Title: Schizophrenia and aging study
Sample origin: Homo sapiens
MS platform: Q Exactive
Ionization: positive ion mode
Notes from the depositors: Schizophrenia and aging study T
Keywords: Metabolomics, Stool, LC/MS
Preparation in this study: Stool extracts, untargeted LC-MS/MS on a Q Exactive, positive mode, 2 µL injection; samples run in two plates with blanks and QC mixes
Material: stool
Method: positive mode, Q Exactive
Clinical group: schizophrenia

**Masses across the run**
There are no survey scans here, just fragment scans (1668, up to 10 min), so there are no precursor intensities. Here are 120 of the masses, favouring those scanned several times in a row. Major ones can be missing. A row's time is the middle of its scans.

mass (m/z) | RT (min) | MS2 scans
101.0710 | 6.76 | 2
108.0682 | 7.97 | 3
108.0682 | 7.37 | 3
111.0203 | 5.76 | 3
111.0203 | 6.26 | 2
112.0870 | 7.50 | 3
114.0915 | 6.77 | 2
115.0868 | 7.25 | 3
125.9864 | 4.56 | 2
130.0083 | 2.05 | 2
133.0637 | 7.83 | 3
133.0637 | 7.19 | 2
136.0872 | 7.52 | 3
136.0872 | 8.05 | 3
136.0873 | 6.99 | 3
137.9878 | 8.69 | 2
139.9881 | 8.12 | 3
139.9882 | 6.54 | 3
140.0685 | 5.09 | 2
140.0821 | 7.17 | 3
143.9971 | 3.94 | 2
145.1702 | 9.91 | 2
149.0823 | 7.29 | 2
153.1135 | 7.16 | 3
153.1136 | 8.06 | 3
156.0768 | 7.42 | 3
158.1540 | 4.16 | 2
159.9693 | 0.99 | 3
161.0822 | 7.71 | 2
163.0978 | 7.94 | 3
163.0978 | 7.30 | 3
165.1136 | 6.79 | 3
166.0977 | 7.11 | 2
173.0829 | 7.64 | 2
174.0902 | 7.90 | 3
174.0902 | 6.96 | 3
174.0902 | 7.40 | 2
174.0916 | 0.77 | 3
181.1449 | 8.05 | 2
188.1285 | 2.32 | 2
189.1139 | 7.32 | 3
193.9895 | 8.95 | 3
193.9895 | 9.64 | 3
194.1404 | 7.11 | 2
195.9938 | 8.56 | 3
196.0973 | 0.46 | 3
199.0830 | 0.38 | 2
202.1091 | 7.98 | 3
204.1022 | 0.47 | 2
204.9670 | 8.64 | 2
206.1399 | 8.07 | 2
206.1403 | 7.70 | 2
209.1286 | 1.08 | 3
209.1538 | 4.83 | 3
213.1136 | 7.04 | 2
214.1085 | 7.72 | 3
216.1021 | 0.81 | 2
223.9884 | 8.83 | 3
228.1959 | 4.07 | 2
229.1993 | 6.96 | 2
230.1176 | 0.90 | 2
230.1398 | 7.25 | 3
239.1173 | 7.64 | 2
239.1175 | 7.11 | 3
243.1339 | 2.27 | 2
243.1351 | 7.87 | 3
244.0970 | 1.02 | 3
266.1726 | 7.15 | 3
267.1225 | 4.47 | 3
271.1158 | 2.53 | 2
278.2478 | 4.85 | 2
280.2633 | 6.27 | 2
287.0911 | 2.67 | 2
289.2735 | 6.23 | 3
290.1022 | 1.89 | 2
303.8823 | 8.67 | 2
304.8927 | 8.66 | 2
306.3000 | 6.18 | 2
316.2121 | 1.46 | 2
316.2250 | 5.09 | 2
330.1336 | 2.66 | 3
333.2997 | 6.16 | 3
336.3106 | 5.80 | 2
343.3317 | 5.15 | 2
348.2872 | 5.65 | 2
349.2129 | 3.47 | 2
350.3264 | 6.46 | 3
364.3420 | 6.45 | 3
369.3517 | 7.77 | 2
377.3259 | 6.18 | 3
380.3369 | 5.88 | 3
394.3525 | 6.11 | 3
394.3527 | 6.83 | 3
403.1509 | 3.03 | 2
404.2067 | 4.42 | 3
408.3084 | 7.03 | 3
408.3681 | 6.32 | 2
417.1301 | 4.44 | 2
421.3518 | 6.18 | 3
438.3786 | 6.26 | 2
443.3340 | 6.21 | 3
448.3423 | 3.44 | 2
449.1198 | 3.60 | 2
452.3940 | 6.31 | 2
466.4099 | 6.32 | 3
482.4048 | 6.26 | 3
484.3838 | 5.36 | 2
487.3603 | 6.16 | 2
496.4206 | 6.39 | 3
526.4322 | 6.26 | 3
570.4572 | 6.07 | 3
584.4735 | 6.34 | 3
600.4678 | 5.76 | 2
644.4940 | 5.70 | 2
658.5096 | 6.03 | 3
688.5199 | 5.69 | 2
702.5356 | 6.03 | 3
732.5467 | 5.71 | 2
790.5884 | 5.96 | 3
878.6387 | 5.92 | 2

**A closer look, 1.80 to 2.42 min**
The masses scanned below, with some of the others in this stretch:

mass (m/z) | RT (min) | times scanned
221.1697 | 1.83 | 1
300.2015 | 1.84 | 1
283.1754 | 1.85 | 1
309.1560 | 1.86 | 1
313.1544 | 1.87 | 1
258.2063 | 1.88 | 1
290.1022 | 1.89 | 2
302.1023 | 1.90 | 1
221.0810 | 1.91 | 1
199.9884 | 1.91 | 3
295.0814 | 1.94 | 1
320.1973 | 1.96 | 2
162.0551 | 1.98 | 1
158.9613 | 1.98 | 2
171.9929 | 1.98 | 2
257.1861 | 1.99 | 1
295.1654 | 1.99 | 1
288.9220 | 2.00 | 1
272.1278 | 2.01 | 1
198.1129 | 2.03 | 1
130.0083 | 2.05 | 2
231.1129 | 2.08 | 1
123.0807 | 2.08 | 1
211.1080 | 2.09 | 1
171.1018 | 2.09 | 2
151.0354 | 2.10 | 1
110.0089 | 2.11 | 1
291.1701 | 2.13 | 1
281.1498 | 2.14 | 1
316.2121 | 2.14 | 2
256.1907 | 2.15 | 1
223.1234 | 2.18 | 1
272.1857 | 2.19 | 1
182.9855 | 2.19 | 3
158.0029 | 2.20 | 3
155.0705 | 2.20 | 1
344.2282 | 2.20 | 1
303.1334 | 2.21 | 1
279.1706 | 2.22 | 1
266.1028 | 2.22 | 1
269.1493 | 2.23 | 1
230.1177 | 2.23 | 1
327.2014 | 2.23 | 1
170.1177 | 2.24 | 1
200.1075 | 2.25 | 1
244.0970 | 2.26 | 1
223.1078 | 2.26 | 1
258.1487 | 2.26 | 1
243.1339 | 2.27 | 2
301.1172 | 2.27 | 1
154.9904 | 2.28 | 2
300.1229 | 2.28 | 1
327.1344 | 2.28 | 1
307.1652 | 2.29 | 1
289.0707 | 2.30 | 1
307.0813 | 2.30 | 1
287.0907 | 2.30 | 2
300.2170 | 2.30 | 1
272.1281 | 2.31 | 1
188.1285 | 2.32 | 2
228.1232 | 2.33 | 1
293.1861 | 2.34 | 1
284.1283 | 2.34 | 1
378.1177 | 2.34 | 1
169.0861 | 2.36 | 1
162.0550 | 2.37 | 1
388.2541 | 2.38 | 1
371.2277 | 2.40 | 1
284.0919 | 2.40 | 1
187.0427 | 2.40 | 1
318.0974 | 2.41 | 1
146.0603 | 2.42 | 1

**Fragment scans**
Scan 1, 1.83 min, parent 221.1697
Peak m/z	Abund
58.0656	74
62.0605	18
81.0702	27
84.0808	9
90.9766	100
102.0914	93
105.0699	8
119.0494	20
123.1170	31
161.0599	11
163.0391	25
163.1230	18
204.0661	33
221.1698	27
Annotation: Fragments with one fitting formula: 102.0914 C5H12NO+, 62.0605 C2H8NO+, 58.0656 C3H8N+. Formula: undetermined. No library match.

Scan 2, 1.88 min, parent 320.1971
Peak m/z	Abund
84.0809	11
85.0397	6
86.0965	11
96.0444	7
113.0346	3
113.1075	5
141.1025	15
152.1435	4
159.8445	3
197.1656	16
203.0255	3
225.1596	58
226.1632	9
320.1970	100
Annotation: Fragment formulas: 225.1596 C12H21N2O2+, 197.1656 C11H21N2O+, 141.1025 C7H13N2O+, 96.0444 C5H6NO+, 86.0965 C5H12N+, 84.0809 C5H10N+. Composition C17H26N3O3+; not identified further.

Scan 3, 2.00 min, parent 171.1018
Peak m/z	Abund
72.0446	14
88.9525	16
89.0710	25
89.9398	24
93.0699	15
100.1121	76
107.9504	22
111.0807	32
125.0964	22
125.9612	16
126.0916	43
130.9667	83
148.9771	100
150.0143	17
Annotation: Neutral losses: CH2O2 to 125.0964, C2H4O2 to 111.0807. Composition C9H15O3+; not identified further. This scan alone may not settle the call. Some main peaks are unassigned, so the spectrum may be mixed.

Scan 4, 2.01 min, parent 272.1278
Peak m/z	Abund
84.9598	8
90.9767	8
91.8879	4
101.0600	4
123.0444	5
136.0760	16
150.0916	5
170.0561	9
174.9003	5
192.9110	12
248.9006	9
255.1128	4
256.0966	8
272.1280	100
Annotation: Peaks explained: 256.0966 C15H14NO3+, 150.0916 C9H12NO+, 136.0760 C8H10NO+. Ion C16H18NO3+, likely [M+H]+ of C16H17NO3; structure open.

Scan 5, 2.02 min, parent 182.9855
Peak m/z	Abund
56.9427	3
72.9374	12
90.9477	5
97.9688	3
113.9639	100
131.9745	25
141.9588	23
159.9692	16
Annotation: Likely inorganic or metal-containing ion.

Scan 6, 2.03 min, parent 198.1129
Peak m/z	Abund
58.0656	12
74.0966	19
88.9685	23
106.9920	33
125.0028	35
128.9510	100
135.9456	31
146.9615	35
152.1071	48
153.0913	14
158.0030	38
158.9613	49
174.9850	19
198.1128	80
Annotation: Neutral losses: CH3NO to 153.0913, CH2O2 to 152.1071. Tentative composition C10H16NO3+. This scan alone may not settle the call. Some main peaks are unassigned, so the spectrum may be mixed.

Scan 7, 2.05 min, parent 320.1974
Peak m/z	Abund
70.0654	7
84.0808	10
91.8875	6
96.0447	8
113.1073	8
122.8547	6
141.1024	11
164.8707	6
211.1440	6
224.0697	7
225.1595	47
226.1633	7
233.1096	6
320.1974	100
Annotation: Tentative composition C17H26N3O3+. This scan alone may not settle the call.

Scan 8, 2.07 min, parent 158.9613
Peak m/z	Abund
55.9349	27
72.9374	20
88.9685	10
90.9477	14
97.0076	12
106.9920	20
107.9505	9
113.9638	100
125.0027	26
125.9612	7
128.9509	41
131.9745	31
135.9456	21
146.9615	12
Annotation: Likely salt cluster ion.

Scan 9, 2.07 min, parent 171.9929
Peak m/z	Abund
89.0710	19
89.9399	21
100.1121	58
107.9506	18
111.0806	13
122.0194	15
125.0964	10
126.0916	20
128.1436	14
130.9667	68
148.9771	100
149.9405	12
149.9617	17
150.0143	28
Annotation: Likely inorganic or metal-containing ion. This scan alone may not settle the call.

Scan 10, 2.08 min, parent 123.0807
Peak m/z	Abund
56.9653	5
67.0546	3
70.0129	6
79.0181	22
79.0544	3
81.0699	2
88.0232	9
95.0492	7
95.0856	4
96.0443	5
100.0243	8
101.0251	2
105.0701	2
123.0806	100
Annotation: Peaks explained: 95.0856 C7H11+, 95.0492 C6H7O+, 79.0181 C5H3O+. Ion C8H11O+, likely [M+H]+ of C8H10O; structure open.

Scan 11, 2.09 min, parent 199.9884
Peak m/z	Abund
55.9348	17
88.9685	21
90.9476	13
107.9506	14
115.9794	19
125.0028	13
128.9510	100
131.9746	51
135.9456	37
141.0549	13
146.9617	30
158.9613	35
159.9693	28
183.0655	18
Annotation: Likely inorganic or metal-containing ion.

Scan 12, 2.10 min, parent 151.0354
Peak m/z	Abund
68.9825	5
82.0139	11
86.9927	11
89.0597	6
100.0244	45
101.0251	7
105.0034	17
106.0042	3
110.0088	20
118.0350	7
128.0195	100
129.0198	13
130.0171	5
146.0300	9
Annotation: Likely magnesium adduct ion: MgC5H7N2O2+.

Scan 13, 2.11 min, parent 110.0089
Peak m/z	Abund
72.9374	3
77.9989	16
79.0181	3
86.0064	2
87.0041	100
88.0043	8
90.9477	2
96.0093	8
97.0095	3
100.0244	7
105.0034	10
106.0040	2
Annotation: Likely magnesium adduct ion: MgC3H4NO2+.

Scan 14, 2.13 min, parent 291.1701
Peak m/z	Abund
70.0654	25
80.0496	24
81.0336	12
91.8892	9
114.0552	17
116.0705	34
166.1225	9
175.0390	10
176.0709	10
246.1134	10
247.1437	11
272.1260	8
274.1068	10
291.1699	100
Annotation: Neutral losses: C2H7N to 246.1134. Assigned ions: 116.0705 C5H10NO2+, 80.0496 C5H6N+, 70.0654 C4H8N+. Ion C16H23N2O3+, likely [M+H]+ of C16H22N2O3; structure open.

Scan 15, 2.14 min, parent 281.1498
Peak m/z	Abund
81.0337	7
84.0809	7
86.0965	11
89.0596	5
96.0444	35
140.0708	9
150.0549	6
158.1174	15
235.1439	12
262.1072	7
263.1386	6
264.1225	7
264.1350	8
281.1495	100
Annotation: Neutral losses: NH3 to 264.1225, H2O to 263.1386, CH2O2 to 235.1439. [M+H]+ of C14H20N2O4; a weak lead is 3-methyl-2-(2-pyridin-3-yloxypropanoylamino)pentanoic acid, CCC(C)C(NC(=O)C(C)Oc1cccnc1)C(=O)O or something close to it. Likely class: Carboxylic acids and derivatives.

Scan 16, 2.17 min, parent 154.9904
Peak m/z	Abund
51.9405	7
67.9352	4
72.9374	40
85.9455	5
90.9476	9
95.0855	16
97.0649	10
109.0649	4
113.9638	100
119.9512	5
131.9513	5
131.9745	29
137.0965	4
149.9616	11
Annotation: Likely inorganic or metal-containing ion.

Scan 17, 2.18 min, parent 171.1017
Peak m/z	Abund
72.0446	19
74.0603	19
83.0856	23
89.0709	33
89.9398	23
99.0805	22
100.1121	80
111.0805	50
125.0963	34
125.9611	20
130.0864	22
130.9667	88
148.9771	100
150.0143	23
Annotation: Neutral losses: CH2O2 to 125.0963, C2H4O2 to 111.0805. Composition C9H15O3+; not identified further. This scan alone may not settle the call. Some main peaks are unassigned, so the spectrum may be mixed.

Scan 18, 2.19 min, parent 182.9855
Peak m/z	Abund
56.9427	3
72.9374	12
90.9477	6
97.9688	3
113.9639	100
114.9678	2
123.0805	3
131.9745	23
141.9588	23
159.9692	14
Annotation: Likely inorganic or metal-containing ion.

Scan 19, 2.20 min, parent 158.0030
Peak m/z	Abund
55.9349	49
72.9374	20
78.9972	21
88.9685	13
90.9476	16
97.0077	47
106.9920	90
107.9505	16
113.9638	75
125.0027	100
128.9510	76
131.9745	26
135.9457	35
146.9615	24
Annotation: Likely iron adduct ion: FeC5H10O2+. This scan alone may not settle the call.

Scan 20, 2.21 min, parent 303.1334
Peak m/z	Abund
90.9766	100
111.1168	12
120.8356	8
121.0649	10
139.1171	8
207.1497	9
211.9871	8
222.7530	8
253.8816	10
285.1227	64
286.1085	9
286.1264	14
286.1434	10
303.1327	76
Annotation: Neutral losses: H2O to 285.1227. Composition C16H19N2O4+; not identified further. This scan alone may not settle the call.

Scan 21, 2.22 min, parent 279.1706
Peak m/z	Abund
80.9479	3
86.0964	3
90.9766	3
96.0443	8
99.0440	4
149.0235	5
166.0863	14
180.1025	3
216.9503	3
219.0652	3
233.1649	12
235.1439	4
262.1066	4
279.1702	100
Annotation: Neutral losses: CH2O2 to 233.1649. Fragment formulas: 233.1649 C14H21N2O+, 166.0863 C9H12NO2+. Ion C15H23N2O3+, likely [M+H]+ of C15H22N2O3; structure open.

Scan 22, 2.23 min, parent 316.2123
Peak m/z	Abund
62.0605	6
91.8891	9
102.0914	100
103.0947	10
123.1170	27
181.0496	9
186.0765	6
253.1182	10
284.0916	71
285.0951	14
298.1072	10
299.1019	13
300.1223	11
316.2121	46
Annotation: Ion C16H30NO5+, likely [M+H]+ of C16H29NO5; structure open. This scan alone may not settle the call.

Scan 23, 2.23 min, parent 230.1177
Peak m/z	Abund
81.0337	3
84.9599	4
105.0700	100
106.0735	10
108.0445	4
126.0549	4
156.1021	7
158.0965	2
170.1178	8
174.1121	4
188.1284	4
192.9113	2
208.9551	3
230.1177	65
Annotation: Assigned ions: 126.0549 C6H8NO2+, 105.0700 C8H9+. Tentative composition C14H16NO2+.

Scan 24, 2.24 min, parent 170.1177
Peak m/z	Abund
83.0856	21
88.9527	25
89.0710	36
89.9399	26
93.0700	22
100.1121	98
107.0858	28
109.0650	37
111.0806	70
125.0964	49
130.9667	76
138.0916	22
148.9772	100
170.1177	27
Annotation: Neutral losses: CH4O to 138.0916, CH3NO to 125.0964. Assigned ions: 125.0964 C8H13O+, 111.0806 C7H11O+, 109.0650 C7H9O+, 107.0858 C8H11+, 100.1121 C6H14N+, 93.0700 C7H9+. Composition C9H16NO2+; not identified further.

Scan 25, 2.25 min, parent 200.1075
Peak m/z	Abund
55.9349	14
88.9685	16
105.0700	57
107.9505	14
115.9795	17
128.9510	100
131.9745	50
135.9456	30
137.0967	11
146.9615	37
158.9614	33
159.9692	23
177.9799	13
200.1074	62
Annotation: Tentative composition C13H14NO+. Some main peaks are unassigned, so the spectrum may be mixed.

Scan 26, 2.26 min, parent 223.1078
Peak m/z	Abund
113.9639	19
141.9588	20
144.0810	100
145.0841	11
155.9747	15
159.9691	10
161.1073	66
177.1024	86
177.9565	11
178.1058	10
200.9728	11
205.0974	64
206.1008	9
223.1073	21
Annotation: Neutral losses: H2O to 205.0974, CH2O2 to 177.1024. Fragment formulas: 177.1024 C10H13N2O+, 161.1073 C10H13N2+, 144.0810 C10H10N+. Ion C11H15N2O3+, likely [M+H]+ of C11H14N2O3; structure open.

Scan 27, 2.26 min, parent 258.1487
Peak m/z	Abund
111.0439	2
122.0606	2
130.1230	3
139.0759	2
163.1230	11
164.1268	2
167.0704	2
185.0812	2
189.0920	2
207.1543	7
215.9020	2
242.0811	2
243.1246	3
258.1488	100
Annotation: Fragments with one fitting formula: 163.1230 C10H15N2+, 139.0759 C8H11O2+, 130.1230 C7H16NO+, 122.0606 C7H8NO+, 111.0439 C6H7O2+. Formula: undetermined. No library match.

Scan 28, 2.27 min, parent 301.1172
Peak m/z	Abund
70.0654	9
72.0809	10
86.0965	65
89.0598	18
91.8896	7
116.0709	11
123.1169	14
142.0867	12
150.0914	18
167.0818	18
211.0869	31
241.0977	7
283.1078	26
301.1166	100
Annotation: Neutral losses: H2O to 283.1078. Candidate ion formulas, none certain: C16H17N2O4+, score 0.77; C11H18ClN6O2+, score 0.22. The first would be C16H16N2O4 as [M+H]+. If C16H17N2O4+: fragments: 283.1078 C16H15N2O3+, 211.0869 C13H11N2O+, 167.0818 C8H11N2O2+, 150.0914 C9H12NO+, 142.0867 C7H12NO2+, 116.0709 C5H10NO2+. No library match.

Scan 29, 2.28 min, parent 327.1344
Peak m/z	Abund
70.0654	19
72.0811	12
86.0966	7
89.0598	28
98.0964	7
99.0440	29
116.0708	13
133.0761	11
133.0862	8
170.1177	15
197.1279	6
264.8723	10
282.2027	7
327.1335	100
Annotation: Fragments with one fitting formula: 170.1177 C9H16NO2+, 116.0708 C5H10NO2+, 99.0440 C5H7O2+, 89.0598 C4H9O2+, 70.0654 C4H8N+. Candidate ion formulas, none certain: C18H19N2O4+, score 0.35. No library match.

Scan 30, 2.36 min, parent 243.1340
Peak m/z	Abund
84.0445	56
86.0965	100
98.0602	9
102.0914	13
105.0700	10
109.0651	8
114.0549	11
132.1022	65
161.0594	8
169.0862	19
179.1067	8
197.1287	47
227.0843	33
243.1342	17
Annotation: Fragment formulas: 197.1287 C10H17N2O2+, 169.0862 C9H13O3+, 132.1022 C6H14NO2+, 102.0914 C5H12NO+, 86.0965 C5H12N+, 84.0445 C4H6NO+. Ion C11H19N2O4+, likely [M+H]+ of C11H18N2O4; structure open.

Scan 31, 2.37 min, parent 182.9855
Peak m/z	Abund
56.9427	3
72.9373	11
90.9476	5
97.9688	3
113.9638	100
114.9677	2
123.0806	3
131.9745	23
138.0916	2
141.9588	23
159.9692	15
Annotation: Likely inorganic or metal-containing ion.

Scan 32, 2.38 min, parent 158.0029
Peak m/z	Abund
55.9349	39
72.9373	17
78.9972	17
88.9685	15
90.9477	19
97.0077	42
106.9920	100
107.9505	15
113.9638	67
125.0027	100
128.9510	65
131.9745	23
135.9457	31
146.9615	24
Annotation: Likely iron adduct ion: FeC5H10O2+. This scan alone may not settle the call.

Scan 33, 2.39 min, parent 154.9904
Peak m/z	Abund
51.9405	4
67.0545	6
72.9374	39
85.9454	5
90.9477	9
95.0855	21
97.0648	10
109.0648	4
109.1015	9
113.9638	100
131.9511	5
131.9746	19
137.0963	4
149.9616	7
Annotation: Likely iron adduct ion: FeC4H7N2O+.

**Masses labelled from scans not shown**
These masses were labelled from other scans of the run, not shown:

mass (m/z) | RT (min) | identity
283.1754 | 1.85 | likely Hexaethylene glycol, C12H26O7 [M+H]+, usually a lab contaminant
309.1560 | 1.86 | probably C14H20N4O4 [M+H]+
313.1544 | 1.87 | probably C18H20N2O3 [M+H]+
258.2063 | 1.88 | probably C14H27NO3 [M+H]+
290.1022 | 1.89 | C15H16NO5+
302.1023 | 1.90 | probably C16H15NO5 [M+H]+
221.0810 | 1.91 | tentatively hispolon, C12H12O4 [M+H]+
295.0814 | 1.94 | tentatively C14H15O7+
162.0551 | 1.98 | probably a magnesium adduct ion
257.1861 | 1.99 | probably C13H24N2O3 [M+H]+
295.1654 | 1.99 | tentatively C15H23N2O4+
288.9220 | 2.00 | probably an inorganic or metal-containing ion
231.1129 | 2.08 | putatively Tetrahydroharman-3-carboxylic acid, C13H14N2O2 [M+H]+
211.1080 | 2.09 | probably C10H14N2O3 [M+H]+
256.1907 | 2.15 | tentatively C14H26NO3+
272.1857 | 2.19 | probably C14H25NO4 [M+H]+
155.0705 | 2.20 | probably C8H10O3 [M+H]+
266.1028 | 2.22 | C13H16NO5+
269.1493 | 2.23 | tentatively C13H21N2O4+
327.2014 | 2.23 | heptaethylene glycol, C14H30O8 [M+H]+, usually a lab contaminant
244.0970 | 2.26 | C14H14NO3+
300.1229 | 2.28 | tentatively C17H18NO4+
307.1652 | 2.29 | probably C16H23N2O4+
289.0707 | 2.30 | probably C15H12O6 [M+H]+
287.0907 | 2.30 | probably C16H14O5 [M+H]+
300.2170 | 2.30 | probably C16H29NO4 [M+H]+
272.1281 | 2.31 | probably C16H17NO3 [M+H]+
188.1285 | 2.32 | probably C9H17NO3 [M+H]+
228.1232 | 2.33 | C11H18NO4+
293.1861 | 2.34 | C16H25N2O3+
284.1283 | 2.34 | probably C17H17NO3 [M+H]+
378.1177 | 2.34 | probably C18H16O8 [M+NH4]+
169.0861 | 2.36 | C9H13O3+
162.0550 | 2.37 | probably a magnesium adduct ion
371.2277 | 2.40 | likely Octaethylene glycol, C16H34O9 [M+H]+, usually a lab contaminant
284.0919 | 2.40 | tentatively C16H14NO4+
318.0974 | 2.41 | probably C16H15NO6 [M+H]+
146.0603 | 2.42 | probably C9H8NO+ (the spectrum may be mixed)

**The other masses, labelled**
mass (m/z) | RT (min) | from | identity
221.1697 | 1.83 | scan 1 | no label
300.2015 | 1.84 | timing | probably [M+NH4]+ of the molecule that gives 283.1754 (likely Hexaethylene glycol), usually a lab contaminant
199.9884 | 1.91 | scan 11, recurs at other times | probably an inorganic or metal-containing ion (perhaps background, or a peak's tail)
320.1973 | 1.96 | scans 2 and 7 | C17H26N3O3+
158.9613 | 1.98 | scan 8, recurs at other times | probably a salt cluster ion (perhaps background, or a peak's tail)
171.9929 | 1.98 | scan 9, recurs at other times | probably an inorganic or metal-containing ion (perhaps background, or a peak's tail)
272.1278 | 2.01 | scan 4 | probably C16H17NO3 [M+H]+
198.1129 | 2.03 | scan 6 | tentatively C10H16NO3+ (the spectrum may be mixed)
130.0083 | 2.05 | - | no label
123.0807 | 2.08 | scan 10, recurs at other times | probably C8H10O [M+H]+ (perhaps background, or a peak's tail)
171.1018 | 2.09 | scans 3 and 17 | probably C9H15O3+ (the spectrum may be mixed)
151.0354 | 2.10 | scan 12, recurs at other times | probably a magnesium adduct ion (perhaps background, or a peak's tail)
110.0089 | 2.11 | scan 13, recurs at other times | probably a magnesium adduct ion (perhaps background, or a peak's tail)
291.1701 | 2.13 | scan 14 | probably C16H22N2O3 [M+H]+
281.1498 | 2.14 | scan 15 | tentatively 3-methyl-2-(2-pyridin-3-yloxypropanoylamino)pentanoic acid or an isomer, C14H20N2O4 [M+H]+
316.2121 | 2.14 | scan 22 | probably C16H29NO5 [M+H]+
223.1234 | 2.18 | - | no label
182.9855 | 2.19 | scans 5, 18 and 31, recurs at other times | probably an inorganic or metal-containing ion (perhaps background, or a peak's tail)
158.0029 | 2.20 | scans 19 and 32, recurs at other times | probably an iron adduct ion (perhaps background, or a peak's tail)
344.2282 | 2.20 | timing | probably [M+NH4]+ of the molecule that gives 327.2014 (heptaethylene glycol), usually a lab contaminant
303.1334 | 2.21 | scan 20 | probably C16H19N2O4+
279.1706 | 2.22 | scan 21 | probably C15H22N2O3 [M+H]+
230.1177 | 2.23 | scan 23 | tentatively C14H16NO2+
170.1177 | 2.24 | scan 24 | C9H16NO2+
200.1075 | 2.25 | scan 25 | tentatively C13H14NO+ (the spectrum may be mixed)
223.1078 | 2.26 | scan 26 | probably C11H14N2O3 [M+H]+
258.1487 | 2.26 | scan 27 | no label
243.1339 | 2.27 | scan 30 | probably C11H18N2O4 [M+H]+
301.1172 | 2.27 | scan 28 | no label
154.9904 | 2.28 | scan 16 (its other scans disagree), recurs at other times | probably an inorganic or metal-containing ion (perhaps background, or a peak's tail)
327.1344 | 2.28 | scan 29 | no label
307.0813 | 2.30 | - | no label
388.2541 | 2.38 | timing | probably [M+NH4]+ of the molecule that gives 371.2277 (likely Octaethylene glycol), usually a lab contaminant
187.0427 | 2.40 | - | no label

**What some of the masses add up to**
- At 1.85 min, 2 masses probably come from one molecule, likely Hexaethylene glycol (C12H26O7), usually a lab contaminant: 283.1754 [M+H]+ and 300.2015 [M+NH4]+.
- At 2.23 min, 2 masses probably come from one molecule, heptaethylene glycol (C14H30O8), usually a lab contaminant: 327.2014 [M+H]+ and 344.2282 [M+NH4]+.
- At 2.40 min, 2 masses probably come from one molecule, likely Octaethylene glycol (C16H34O9), usually a lab contaminant: 371.2277 [M+H]+ and 388.2541 [M+NH4]+.